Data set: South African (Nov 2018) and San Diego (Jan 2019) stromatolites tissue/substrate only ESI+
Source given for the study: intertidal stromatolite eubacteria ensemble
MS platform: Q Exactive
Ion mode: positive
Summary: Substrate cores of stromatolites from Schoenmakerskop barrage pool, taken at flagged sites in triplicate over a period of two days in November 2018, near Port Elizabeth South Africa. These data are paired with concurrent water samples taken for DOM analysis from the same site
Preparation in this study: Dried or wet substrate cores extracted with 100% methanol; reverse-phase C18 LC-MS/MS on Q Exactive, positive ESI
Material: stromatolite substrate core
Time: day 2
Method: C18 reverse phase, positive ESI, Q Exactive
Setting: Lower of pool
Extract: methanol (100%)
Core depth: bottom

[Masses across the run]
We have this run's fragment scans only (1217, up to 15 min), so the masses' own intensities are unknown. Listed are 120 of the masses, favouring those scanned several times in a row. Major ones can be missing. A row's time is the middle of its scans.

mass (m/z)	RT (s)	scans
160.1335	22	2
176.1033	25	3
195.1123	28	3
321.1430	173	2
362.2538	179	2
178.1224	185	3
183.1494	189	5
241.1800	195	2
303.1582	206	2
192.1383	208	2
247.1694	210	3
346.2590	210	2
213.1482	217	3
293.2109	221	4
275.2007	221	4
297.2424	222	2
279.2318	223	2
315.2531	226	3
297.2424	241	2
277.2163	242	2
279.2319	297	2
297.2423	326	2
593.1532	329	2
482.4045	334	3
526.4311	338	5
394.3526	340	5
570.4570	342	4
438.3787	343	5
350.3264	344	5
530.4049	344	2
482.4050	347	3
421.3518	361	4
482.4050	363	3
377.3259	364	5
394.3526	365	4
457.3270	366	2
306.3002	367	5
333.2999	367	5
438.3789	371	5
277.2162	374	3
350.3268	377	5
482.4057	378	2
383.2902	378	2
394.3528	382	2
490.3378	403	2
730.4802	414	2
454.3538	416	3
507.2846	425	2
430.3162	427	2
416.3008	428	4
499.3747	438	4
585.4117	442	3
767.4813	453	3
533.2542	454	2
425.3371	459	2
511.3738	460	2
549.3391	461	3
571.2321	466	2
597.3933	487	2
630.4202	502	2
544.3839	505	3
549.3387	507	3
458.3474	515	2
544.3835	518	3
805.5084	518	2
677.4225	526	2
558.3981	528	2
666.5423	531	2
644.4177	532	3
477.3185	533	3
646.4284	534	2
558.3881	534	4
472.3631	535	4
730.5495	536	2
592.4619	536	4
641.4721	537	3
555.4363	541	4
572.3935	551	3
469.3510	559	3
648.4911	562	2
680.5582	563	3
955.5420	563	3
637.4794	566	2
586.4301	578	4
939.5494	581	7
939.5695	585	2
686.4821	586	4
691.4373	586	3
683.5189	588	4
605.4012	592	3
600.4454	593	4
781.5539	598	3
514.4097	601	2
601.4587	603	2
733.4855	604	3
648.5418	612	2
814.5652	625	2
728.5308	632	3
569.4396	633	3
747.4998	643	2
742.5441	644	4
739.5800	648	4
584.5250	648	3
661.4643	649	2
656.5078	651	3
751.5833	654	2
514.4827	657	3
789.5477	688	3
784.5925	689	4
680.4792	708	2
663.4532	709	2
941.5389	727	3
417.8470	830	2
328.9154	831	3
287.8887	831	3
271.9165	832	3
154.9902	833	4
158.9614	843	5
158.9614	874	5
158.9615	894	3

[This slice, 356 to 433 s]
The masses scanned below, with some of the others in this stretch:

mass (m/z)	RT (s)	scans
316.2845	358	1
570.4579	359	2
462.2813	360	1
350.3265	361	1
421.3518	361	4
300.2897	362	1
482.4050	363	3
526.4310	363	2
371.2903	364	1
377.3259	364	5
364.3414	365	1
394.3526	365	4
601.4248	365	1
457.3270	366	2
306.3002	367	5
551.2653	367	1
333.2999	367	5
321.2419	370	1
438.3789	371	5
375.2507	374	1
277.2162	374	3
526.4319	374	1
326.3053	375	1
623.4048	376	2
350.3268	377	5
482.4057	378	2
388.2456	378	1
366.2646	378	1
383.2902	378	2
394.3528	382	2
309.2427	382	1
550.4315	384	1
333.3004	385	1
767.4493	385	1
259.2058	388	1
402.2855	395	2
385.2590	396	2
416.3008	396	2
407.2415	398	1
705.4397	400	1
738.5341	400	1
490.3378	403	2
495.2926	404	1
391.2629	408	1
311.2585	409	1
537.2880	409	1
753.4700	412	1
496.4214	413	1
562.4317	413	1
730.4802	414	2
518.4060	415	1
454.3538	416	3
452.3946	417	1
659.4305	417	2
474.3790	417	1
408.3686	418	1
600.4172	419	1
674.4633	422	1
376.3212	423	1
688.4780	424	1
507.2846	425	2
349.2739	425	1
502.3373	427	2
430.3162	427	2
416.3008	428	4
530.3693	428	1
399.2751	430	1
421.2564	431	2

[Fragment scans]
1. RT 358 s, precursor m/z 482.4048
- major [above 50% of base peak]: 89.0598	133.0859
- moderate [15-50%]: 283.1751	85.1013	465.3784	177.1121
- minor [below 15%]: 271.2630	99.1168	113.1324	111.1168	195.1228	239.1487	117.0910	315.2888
C25H56NO7+; most likely C25H52O7 as [M+NH4]+. No structure assigned. Estimated probability 0.99.
Fragment ions:
  465.3784 = C25H53O7+
  283.1751 = C12H27O7+
  99.1168 = C7H15+
  85.1013 = C6H13+

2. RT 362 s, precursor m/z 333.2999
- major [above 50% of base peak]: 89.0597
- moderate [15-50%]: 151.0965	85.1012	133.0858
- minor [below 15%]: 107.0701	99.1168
Ion formula C19H41O4+; adduct and structure open. Estimated probability 1.00.
Fragment ions:
  151.0965 = C6H15O4+
  107.0701 = C4H11O3+
  85.1012 = C6H13+

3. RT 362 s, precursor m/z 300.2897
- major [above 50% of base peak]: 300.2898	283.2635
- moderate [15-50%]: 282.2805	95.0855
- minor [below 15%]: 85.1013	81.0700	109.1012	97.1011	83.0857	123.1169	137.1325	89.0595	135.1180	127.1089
Ion formula C18H38NO2+; adduct and structure open. Estimated probability 1.00.
Fragment ions:
  300.2898 = C18H38NO2+ precursor
  283.2635 = C18H35O2+
  137.1325 = C10H17+
  123.1169 = C9H15+
  109.1012 = C8H13+
  97.1011 = C7H13+
  95.0855 = C7H11+
  85.1013 = C6H13+
  83.0857 = C6H11+
  81.0700 = C6H9+

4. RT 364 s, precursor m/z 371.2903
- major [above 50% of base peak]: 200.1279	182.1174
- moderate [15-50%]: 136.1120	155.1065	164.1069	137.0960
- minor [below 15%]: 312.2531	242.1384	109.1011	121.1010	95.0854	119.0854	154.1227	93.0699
Ion formula C20H39N2O4+; adduct and structure open. Estimated probability 1.00.
Fragment ions:
  312.2531 = C18H34NO3+
  242.1384 = C12H20NO4+
  200.1279 = C10H18NO3+
  182.1174 = C10H16NO2+
  164.1069 = C10H14NO+
  155.1065 = C9H15O2+
  137.0960 = C9H13O+
  136.1120 = C9H14N+
  121.1010 = C9H13+
  119.0854 = C9H11+
  109.1011 = C8H13+
  95.0854 = C7H11+

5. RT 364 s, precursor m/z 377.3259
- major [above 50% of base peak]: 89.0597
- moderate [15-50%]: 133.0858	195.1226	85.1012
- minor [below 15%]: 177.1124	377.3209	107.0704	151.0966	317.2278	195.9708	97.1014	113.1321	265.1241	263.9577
Ion formula C21H45O5+; adduct and structure open. Estimated probability 1.00. Likely class: Organooxygen compounds.
Fragment ions:
  195.1226 = C8H19O5+
  151.0966 = C6H15O4+
  107.0704 = C4H11O3+
  85.1012 = C6H13+

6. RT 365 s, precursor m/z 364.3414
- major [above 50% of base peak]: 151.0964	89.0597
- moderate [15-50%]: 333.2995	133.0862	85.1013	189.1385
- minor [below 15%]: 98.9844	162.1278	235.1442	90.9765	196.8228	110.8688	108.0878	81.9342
Tentatively 2-[2-(2-tetradecoxyethoxy)ethoxy]ethanol, CCCCCCCCCCCCCCOCCOCCOCCO or a related isomer (C20H42O4, [M+NH4]+). Estimated probability 0.52.
Fragment ions:
  333.2995 = C19H41O4+
  151.0964 = C6H15O4+
  85.1013 = C6H13+
Possible structures for C20H42O4 [M+NH4]+ (probability):
  2-[2-(2-tetradecoxyethoxy)ethoxy]ethanol, CCCCCCCCCCCCCCOCCOCCOCCO, p=0.34
  other, p=0.66

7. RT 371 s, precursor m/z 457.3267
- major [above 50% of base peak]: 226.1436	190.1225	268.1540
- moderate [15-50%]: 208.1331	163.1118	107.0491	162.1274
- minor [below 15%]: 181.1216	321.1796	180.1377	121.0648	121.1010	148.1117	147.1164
Tentative formulas, best first: C24H45N2O6+, score 0.59. Assuming C24H45N2O6+: fragments: 268.1540 C14H22NO4+, 226.1436 C12H20NO3+, 208.1331 C12H18NO2+, 190.1225 C12H16NO+, 181.1216 C11H17O2+, 180.1377 C11H18NO+, 163.1118 C11H15O+, 162.1274 C11H16N+, 148.1117 C10H14N+, 121.1010 C9H13+, 121.0648 C8H9O+, 107.0491 C7H7O+.

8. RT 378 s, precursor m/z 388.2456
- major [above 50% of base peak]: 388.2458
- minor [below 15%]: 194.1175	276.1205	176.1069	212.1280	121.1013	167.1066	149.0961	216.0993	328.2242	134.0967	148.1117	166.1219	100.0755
C21H35NNaO4+; most likely C21H35NO4 as [M+Na]+. No structure assigned. This ion alone may not settle the call. Estimated probability 0.79.
Fragment ions:
  388.2458 = C21H35NNaO4+ precursor
  328.2242 = C19H31NNaO2+
  276.1205 = C13H19NNaO4+
  216.0993 = C11H15NNaO2+
  212.1280 = C11H18NO3+
  194.1175 = C11H16NO2+
  176.1069 = C11H14NO+
  167.1066 = C10H15O2+
  166.1219 = C10H16NO+
  149.0961 = C10H13O+
  148.1117 = C10H14N+
  134.0967 = C9H12N+
  121.1013 = C9H13+
  100.0755 = C5H10NO+

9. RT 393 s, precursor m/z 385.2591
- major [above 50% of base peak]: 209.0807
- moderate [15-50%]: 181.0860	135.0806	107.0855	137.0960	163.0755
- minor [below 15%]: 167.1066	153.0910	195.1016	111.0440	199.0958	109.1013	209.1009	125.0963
C21H37O6+; most likely C21H36O6 as [M+H]+. No structure assigned. Estimated probability 0.89.
Fragment ions:
  209.1009 = C8H17O6+
  209.0807 = C11H13O4+
  199.0958 = C10H15O4+
  195.1016 = C11H15O3+
  181.0860 = C10H13O3+
  167.1066 = C10H15O2+
  163.0755 = C10H11O2+
  153.0910 = C9H13O2+
  137.0960 = C9H13O+
  135.0806 = C9H11O+
  125.0963 = C8H13O+
  111.0440 = C6H7O2+
  109.1013 = C8H13+
  107.0855 = C8H11+

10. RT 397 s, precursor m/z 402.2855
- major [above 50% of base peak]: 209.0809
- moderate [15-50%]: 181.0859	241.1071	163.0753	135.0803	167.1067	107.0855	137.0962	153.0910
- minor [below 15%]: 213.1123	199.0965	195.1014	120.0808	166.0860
Appears at about the same time as scan 9, and the two masses fit one molecule, C21H36O6, as [M+H]+ there and [M+NH4]+ here. That would make the ion C21H40NO6+.
Fragment ions:
  213.1123 = C11H17O4+
  209.0809 = C11H13O4+
  199.0965 = C10H15O4+
  195.1014 = C11H15O3+
  181.0859 = C10H13O3+
  167.1067 = C10H15O2+
  166.0860 = C9H12NO2+
  163.0753 = C10H11O2+
  153.0910 = C9H13O2+
  137.0962 = C9H13O+
  135.0803 = C9H11O+
  107.0855 = C8H11+

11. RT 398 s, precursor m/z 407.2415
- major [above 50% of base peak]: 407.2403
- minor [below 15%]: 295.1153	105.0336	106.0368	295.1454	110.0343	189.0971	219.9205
Elutes with scan 9, and together they fit one molecule, C21H36O6, as [M+H]+ there and [M+Na]+ here. The ion is then C21H36NaO6+.
Fragment ions:
  407.2403 = C21H36NaO6+ precursor
  295.1153 = C13H20NaO6+
  105.0336 = C7H5O+

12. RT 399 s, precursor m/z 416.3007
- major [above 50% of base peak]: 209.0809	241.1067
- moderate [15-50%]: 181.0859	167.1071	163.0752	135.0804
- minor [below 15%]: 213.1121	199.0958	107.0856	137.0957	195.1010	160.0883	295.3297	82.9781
Fragments with one fitting formula: 167.1071 C10H15O2+, 135.0804 C9H11O+, 107.0856 C8H11+.

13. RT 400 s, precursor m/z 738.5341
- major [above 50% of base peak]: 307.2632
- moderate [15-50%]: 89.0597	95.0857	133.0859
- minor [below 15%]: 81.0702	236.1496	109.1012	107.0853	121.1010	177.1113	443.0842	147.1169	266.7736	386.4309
Tentatively CCCCCC=CCC=CCCCCCCCC(=O)OCCOCCOCCOCCOCCOCCOCCOCCOCCOCCO or a related isomer (C38H72O12, [M+NH4]+). Estimated probability 0.70.
Fragment ions:
  307.2632 = C20H35O2+
  236.1496 = C10H22NO5+
  133.0859 = C6H13O3+
  121.1010 = C9H13+
  109.1012 = C8H13+
  107.0853 = C8H11+
  95.0857 = C7H11+
  89.0597 = C4H9O2+
  81.0702 = C6H9+

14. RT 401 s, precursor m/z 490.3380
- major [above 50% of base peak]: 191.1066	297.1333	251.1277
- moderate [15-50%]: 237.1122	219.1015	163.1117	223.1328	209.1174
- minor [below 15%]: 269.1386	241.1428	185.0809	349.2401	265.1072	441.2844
Tentative composition C25H48NO8+. This ion alone may not settle the call. Estimated probability 0.71.
Fragment ions:
  441.2844 = C24H41O7+
  269.1386 = C14H21O5+
  265.1072 = C14H17O5+
  251.1277 = C14H19O4+
  241.1428 = C13H21O4+
  237.1122 = C13H17O4+
  223.1328 = C13H19O3+
  219.1015 = C13H15O3+
  209.1174 = C12H17O3+
  191.1066 = C12H15O2+
  185.0809 = C9H13O4+
  163.1117 = C11H15O+

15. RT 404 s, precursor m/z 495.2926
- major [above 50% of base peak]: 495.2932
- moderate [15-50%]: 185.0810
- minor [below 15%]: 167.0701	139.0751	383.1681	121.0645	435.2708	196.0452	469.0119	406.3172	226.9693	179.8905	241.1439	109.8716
Tentative composition C25H44NaO8+. Estimated probability 0.73.
Fragment ions:
  495.2932 = C25H44NaO8+ precursor
  435.2708 = C23H40NaO6+
  383.1681 = C17H28NaO8+
  241.1439 = C13H21O4+
  185.0810 = C9H13O4+
  167.0701 = C9H11O3+
  139.0751 = C8H11O2+
  121.0645 = C8H9O+

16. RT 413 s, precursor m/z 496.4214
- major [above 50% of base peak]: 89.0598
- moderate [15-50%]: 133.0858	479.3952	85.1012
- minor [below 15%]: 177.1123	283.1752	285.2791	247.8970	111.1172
Tentatively 3,6,9,12,15,18-Hexaoxadotriacontan-1-ol, CCCCCCCCCCCCCCOCCOCCOCCOCCOCCOCCO or a related isomer (C26H54O7, [M+NH4]+). Estimated probability 0.57.
Fragment ions:
  479.3952 = C26H55O7+
  283.1752 = C12H27O7+
  85.1012 = C6H13+

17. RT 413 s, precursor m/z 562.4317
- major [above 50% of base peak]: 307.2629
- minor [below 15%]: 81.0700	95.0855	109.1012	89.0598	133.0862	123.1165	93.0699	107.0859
Tentatively CCCCCC=CCC=CCCCCCCCC(=O)OCCOCCOCCOCCOCCOCCO or a related isomer (C30H56O8, [M+NH4]+). Estimated probability 0.65.
Fragment ions:
  307.2629 = C20H35O2+
  109.1012 = C8H13+
  95.0855 = C7H11+
  81.0700 = C6H9+

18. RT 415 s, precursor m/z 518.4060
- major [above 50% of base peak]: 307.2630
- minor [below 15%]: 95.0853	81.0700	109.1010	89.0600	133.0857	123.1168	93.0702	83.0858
C28H56NO7+; most likely C28H52O7 as [M+NH4]+. No structure assigned. Much of the strong signal is not assigned to this ion.

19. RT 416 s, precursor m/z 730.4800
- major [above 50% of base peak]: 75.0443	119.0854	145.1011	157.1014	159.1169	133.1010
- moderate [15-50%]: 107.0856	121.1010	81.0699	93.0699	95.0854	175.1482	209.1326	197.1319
Fragments with one fitting formula: 159.1169 C12H15+, 157.1014 C12H13+, 145.1011 C11H13+, 133.1010 C10H13+, 121.1010 C9H13+, 119.0854 C9H11+, 107.0856 C8H11+, 95.0854 C7H11+, 93.0699 C7H9+, 81.0699 C6H9+, 75.0443 C3H7O2+. Tentative formulas, best first: C42H69NO7P+, score 0.40.

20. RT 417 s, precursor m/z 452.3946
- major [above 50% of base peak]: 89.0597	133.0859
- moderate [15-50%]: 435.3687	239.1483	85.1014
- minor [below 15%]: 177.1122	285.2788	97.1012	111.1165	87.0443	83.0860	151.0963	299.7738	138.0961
Tentatively CCCCCCCCCCCCCCOCCOCCOCCOCCOCCO or a related isomer (C24H50O6, [M+NH4]+). Estimated probability 0.54.
Fragment ions:
  435.3687 = C24H51O6+
  239.1483 = C10H23O6+
  97.1012 = C7H13+
  85.1014 = C6H13+

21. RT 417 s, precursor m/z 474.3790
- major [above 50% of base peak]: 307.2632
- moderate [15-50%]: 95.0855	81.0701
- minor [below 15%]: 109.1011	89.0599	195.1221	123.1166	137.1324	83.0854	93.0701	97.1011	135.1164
C26H52NO6+; most likely C26H48O6 as [M+NH4]+. No structure assigned. Much of the strong signal is not assigned to this ion.

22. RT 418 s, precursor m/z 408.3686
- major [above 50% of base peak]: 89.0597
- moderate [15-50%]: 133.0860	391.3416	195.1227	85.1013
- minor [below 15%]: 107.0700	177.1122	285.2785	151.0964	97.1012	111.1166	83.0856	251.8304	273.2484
Tentatively 2-[2-[2-(2-tetradecoxyethoxy)ethoxy]ethoxy]ethanol, CCCCCCCCCCCCCCOCCOCCOCCOCCO or a related isomer (C22H46O5, [M+NH4]+). Estimated probability 0.68.
Fragment ions:
  391.3416 = C22H47O5+
  195.1227 = C8H19O5+
  151.0964 = C6H15O4+
  111.1166 = C8H15+
  107.0700 = C4H11O3+
  97.1012 = C7H13+
  85.1013 = C6H13+

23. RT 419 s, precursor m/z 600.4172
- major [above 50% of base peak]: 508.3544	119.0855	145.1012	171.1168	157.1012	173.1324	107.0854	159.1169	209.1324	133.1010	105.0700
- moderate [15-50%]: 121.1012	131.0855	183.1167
Fragments with one fitting formula: 173.1324 C13H17+, 171.1168 C13H15+, 159.1169 C12H15+, 157.1012 C12H13+, 145.1012 C11H13+, 133.1010 C10H13+, 131.0855 C10H11+, 121.1012 C9H13+, 119.0855 C9H11+, 107.0854 C8H11+, 105.0700 C8H9+. Tentative formulas, best first: C36H59NO4P+, score 0.25.

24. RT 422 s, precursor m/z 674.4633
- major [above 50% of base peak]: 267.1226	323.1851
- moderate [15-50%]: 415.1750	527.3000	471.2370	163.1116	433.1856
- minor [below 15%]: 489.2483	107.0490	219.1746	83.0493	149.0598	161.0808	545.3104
[M+NH4]+ of C39H60O8, probably CC(C)(C)c1cc(CCC(=O)OCC(CO)(CO)COC(=O)CCc2cc(C(C)(C)C)c(O)c(C(C)(C)C)c2)cc(C(C)(C)C)c1O. Estimated probability 0.77.
Fragment ions:
  545.3104 = C31H45O8+
  489.2483 = C27H37O8+
  433.1856 = C23H29O8+
  323.1851 = C18H27O5+
  267.1226 = C14H19O5+
  219.1746 = C15H23O+ (*Cc1cc(C(C)(C)C)c(O)c(C(C)(C)C)c1)
  163.1116 = C11H15O+
  161.0808 = C7H13O4+
  149.0598 = C9H9O2+
  107.0490 = C7H7O+ hydroxybenzyl
  83.0493 = C5H7O+
Possible structures for C39H60O8 [M+NH4]+ (probability):
  CC(C)(C)c1cc(CCC(=O)OCC(CO)(CO)COC(=O)CCc2cc(C(C)(C)C)c(O)c(C(C)(C)C)c2)cc(C(C)(C)C)c1O, p=0.77
  other, p=0.23

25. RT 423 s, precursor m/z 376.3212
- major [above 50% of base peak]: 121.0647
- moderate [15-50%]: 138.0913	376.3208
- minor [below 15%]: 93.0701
[M+H]+ of C24H41NO2; probably N-[2-(4-hydroxyphenyl)ethyl]hexadecanamide, CCCCCCCCCCCCCCCC(=O)NCCc1ccc(O)cc1 or a near isomer. Estimated probability 0.85.
Fragment ions:
  376.3208 = C24H42NO2+ precursor
  138.0913 = C8H12NO+
  121.0647 = C8H9O+
Possible structures for C24H41NO2 [M+H]+ (probability):
  N-[2-(4-hydroxyphenyl)ethyl]hexadecanamide, CCCCCCCCCCCCCCCC(=O)NCCc1ccc(O)cc1, p=0.49
  other, p=0.51

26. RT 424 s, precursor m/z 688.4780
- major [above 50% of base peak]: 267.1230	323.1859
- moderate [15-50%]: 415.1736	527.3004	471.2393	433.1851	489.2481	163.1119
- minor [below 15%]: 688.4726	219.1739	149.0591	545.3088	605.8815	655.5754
C40H66NO8+; most likely C40H62O8 as [M+NH4]+. No structure assigned. Estimated probability 0.72.
Fragment ions:
  688.4726 = C40H66NO8+ precursor
  545.3088 = C31H45O8+
  489.2481 = C27H37O8+
  433.1851 = C23H29O8+
  323.1859 = C18H27O5+
  267.1230 = C14H19O5+
  219.1739 = C15H23O+
  163.1119 = C11H15O+
  149.0591 = C9H9O2+

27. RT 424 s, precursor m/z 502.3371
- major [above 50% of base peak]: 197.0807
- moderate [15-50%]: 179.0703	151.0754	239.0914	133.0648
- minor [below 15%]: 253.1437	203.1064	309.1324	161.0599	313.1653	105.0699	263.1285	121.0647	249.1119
Tentative composition C26H48NO8+. Estimated probability 0.56.
Fragment ions:
  313.1653 = C16H25O6+
  263.1285 = C15H19O4+
  253.1437 = C14H21O4+
  239.0914 = C12H15O5+
  203.1064 = C13H15O2+
  197.0807 = C10H13O4+
  179.0703 = C10H11O3+
  161.0599 = C10H9O2+
  151.0754 = C9H11O2+
  133.0648 = C9H9O+
  105.0699 = C8H9+

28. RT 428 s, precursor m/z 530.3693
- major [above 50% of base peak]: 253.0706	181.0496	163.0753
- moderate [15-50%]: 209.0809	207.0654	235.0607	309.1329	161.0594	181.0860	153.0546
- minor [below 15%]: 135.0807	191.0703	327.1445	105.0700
C28H52NO8+; most likely C28H48O8 as [M+NH4]+. No structure assigned. Estimated probability 0.86.
Fragment ions:
  253.0706 = C12H13O6+
  235.0607 = C12H11O5+
  209.0809 = C11H13O4+
  207.0654 = C11H11O4+
  191.0703 = C11H11O3+
  181.0860 = C10H13O3+
  181.0496 = C9H9O4+
  163.0753 = C10H11O2+
  161.0594 = C10H9O2+
  153.0546 = C8H9O3+
  135.0807 = C9H11O+
  105.0700 = C8H9+

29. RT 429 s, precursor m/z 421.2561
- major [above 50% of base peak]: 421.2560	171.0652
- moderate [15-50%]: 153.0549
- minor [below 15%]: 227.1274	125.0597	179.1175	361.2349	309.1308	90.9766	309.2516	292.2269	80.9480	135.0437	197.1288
C22H38NaO6+; most likely C22H38O6 as [M+Na]+. No structure assigned. Estimated probability 0.75.
Fragment ions:
  421.2560 = C22H38NaO6+ precursor
  361.2349 = C20H34NaO4+
  309.1308 = C14H22NaO6+
  227.1274 = C12H19O4+
  171.0652 = C8H11O4+
  153.0549 = C8H9O3+
  135.0437 = C8H7O2+
  125.0597 = C7H9O2+

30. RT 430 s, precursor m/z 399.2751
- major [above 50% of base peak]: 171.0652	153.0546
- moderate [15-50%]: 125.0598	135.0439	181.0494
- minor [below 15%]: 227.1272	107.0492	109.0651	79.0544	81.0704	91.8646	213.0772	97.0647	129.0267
Appears at about the same time as scan 29, and the two masses fit one molecule, C22H38O6, as [M+Na]+ there and [M+H]+ here. That would make the ion C22H39O6+.
Fragment ions:
  227.1272 = C12H19O4+
  181.0494 = C9H9O4+
  171.0652 = C8H11O4+
  153.0546 = C8H9O3+
  135.0439 = C8H7O2+
  125.0598 = C7H9O2+
  109.0651 = C7H9O+
  107.0492 = C7H7O+
  81.0704 = C6H9+
  79.0544 = C6H7+

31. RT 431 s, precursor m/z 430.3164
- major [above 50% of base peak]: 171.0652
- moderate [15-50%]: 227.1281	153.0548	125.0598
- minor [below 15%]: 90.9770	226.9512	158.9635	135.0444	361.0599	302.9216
Fragments with one fitting formula: 171.0652 C8H11O4+, 153.0548 C8H9O3+, 125.0598 C7H9O2+.

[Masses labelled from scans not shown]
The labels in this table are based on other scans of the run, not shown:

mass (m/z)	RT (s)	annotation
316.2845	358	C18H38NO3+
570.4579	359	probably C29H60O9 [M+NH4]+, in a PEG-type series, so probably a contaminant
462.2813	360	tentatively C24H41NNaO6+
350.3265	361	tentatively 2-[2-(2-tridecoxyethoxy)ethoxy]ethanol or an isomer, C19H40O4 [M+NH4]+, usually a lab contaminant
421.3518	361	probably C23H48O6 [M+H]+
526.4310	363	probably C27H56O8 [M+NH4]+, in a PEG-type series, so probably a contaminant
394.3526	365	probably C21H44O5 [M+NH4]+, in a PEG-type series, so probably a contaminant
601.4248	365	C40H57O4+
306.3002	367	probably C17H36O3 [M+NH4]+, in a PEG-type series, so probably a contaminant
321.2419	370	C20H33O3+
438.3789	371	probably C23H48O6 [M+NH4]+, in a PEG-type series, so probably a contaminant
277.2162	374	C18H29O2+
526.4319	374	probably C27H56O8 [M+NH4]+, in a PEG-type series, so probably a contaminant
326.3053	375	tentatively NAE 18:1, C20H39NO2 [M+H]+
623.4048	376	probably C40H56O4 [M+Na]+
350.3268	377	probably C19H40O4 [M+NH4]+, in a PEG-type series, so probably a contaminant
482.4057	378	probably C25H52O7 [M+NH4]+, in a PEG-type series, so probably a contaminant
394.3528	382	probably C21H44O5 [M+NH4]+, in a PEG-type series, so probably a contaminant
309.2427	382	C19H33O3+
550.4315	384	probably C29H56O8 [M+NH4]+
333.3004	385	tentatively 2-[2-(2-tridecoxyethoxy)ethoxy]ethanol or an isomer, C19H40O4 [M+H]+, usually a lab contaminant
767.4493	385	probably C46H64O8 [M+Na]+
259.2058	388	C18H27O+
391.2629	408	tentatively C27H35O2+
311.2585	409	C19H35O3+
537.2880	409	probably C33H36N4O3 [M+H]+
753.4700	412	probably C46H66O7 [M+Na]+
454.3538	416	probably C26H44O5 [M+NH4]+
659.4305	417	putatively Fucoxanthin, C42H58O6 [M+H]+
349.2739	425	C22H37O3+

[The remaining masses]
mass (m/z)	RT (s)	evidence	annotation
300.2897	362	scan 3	C18H38NO2+
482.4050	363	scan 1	probably C25H52O7 [M+NH4]+, in a PEG-type series, so probably a contaminant
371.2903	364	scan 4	C20H39N2O4+
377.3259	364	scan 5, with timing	probably [M+H]+ of the molecule that gives 394.3526 (C21H44O5), in a PEG-type series, so probably a contaminant
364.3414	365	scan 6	tentatively 2-[2-(2-tetradecoxyethoxy)ethoxy]ethanol or an isomer, C20H42O4 [M+NH4]+, usually a lab contaminant
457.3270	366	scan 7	not assigned
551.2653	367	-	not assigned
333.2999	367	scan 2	C19H41O4+
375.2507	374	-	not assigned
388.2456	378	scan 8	probably C21H35NO4 [M+Na]+
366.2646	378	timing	probably [M+H]+ of the molecule that gives 388.2456 (C21H35NO4)
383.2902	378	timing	probably [M+NH4]+ of the molecule that gives 388.2456 (C21H35NO4)
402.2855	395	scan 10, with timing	probably [M+NH4]+ of the molecule that gives 385.2590 (C21H36O6)
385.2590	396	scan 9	probably C21H36O6 [M+H]+
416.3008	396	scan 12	not assigned
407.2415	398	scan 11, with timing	probably [M+Na]+ of the molecule that gives 385.2590 (C21H36O6)
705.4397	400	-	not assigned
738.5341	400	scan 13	tentatively CCCCCC=CCC=CCCCCCCCC(=O)OCCOCCOCCOCCOCCOCCOCCOCCOCCOCCO or an isomer, C38H72O12 [M+NH4]+, usually a lab contaminant
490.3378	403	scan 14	tentatively C25H48NO8+
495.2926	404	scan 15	tentatively C25H44NaO8+
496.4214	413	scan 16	tentatively 3,6,9,12,15,18-Hexaoxadotriacontan-1-ol or an isomer, C26H54O7 [M+NH4]+, usually a lab contaminant
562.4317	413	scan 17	tentatively CCCCCC=CCC=CCCCCCCCC(=O)OCCOCCOCCOCCOCCOCCO or an isomer, C30H56O8 [M+NH4]+, usually a lab contaminant
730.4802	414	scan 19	not assigned
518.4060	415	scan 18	probably C28H52O7 [M+NH4]+ (the spectrum may be mixed), in a PEG-type series, so probably a contaminant
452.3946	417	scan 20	tentatively CCCCCCCCCCCCCCOCCOCCOCCOCCOCCO or an isomer, C24H50O6 [M+NH4]+, usually a lab contaminant
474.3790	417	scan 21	probably C26H48O6 [M+NH4]+ (the spectrum may be mixed), in a PEG-type series, so probably a contaminant
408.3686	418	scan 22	tentatively 2-[2-[2-(2-tetradecoxyethoxy)ethoxy]ethoxy]ethanol or an isomer, C22H46O5 [M+NH4]+, usually a lab contaminant
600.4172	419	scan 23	not assigned
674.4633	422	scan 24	likely CC(C)(C)c1cc(CCC(=O)OCC(CO)(CO)COC(=O)CCc2cc(C(C)(C)C)c(O)c(C(C)(C)C)c2)cc(C(C)(C)C)c1O, C39H60O8 [M+NH4]+, usually a lab contaminant
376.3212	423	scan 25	likely N-[2-(4-hydroxyphenyl)ethyl]hexadecanamide or an isomer, C24H41NO2 [M+H]+
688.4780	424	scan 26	probably C40H62O8 [M+NH4]+
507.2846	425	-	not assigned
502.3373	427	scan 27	tentatively C26H48NO8+
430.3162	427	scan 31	not assigned
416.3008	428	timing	probably [M+NH4]+ of the molecule that gives 399.2751 (C22H38O6)
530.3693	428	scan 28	probably C28H48O8 [M+NH4]+
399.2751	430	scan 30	probably C22H38O6 [M+H]+
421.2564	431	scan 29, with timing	probably [M+Na]+ of the molecule that gives 399.2751 (C22H38O6)

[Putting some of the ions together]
- At 365 s, 2 masses probably come from one molecule, C21H44O5, in a PEG-type series, so probably a contaminant: 394.3526 [M+NH4]+ and 377.3259 [M+H]+.
- At 378 s, 3 masses probably come from one molecule, C21H35NO4: 388.2456 [M+Na]+, 366.2646 [M+H]+ and 383.2902 [M+NH4]+.
- At 396 s, 3 masses probably come from one molecule, C21H36O6: 385.2590 [M+H]+, 407.2415 [M+Na]+ and 402.2855 [M+NH4]+.
- At 430 s, 3 masses probably come from one molecule, C22H38O6: 399.2751 [M+H]+, 421.2564 [M+Na]+ and 416.3008 [M+NH4]+.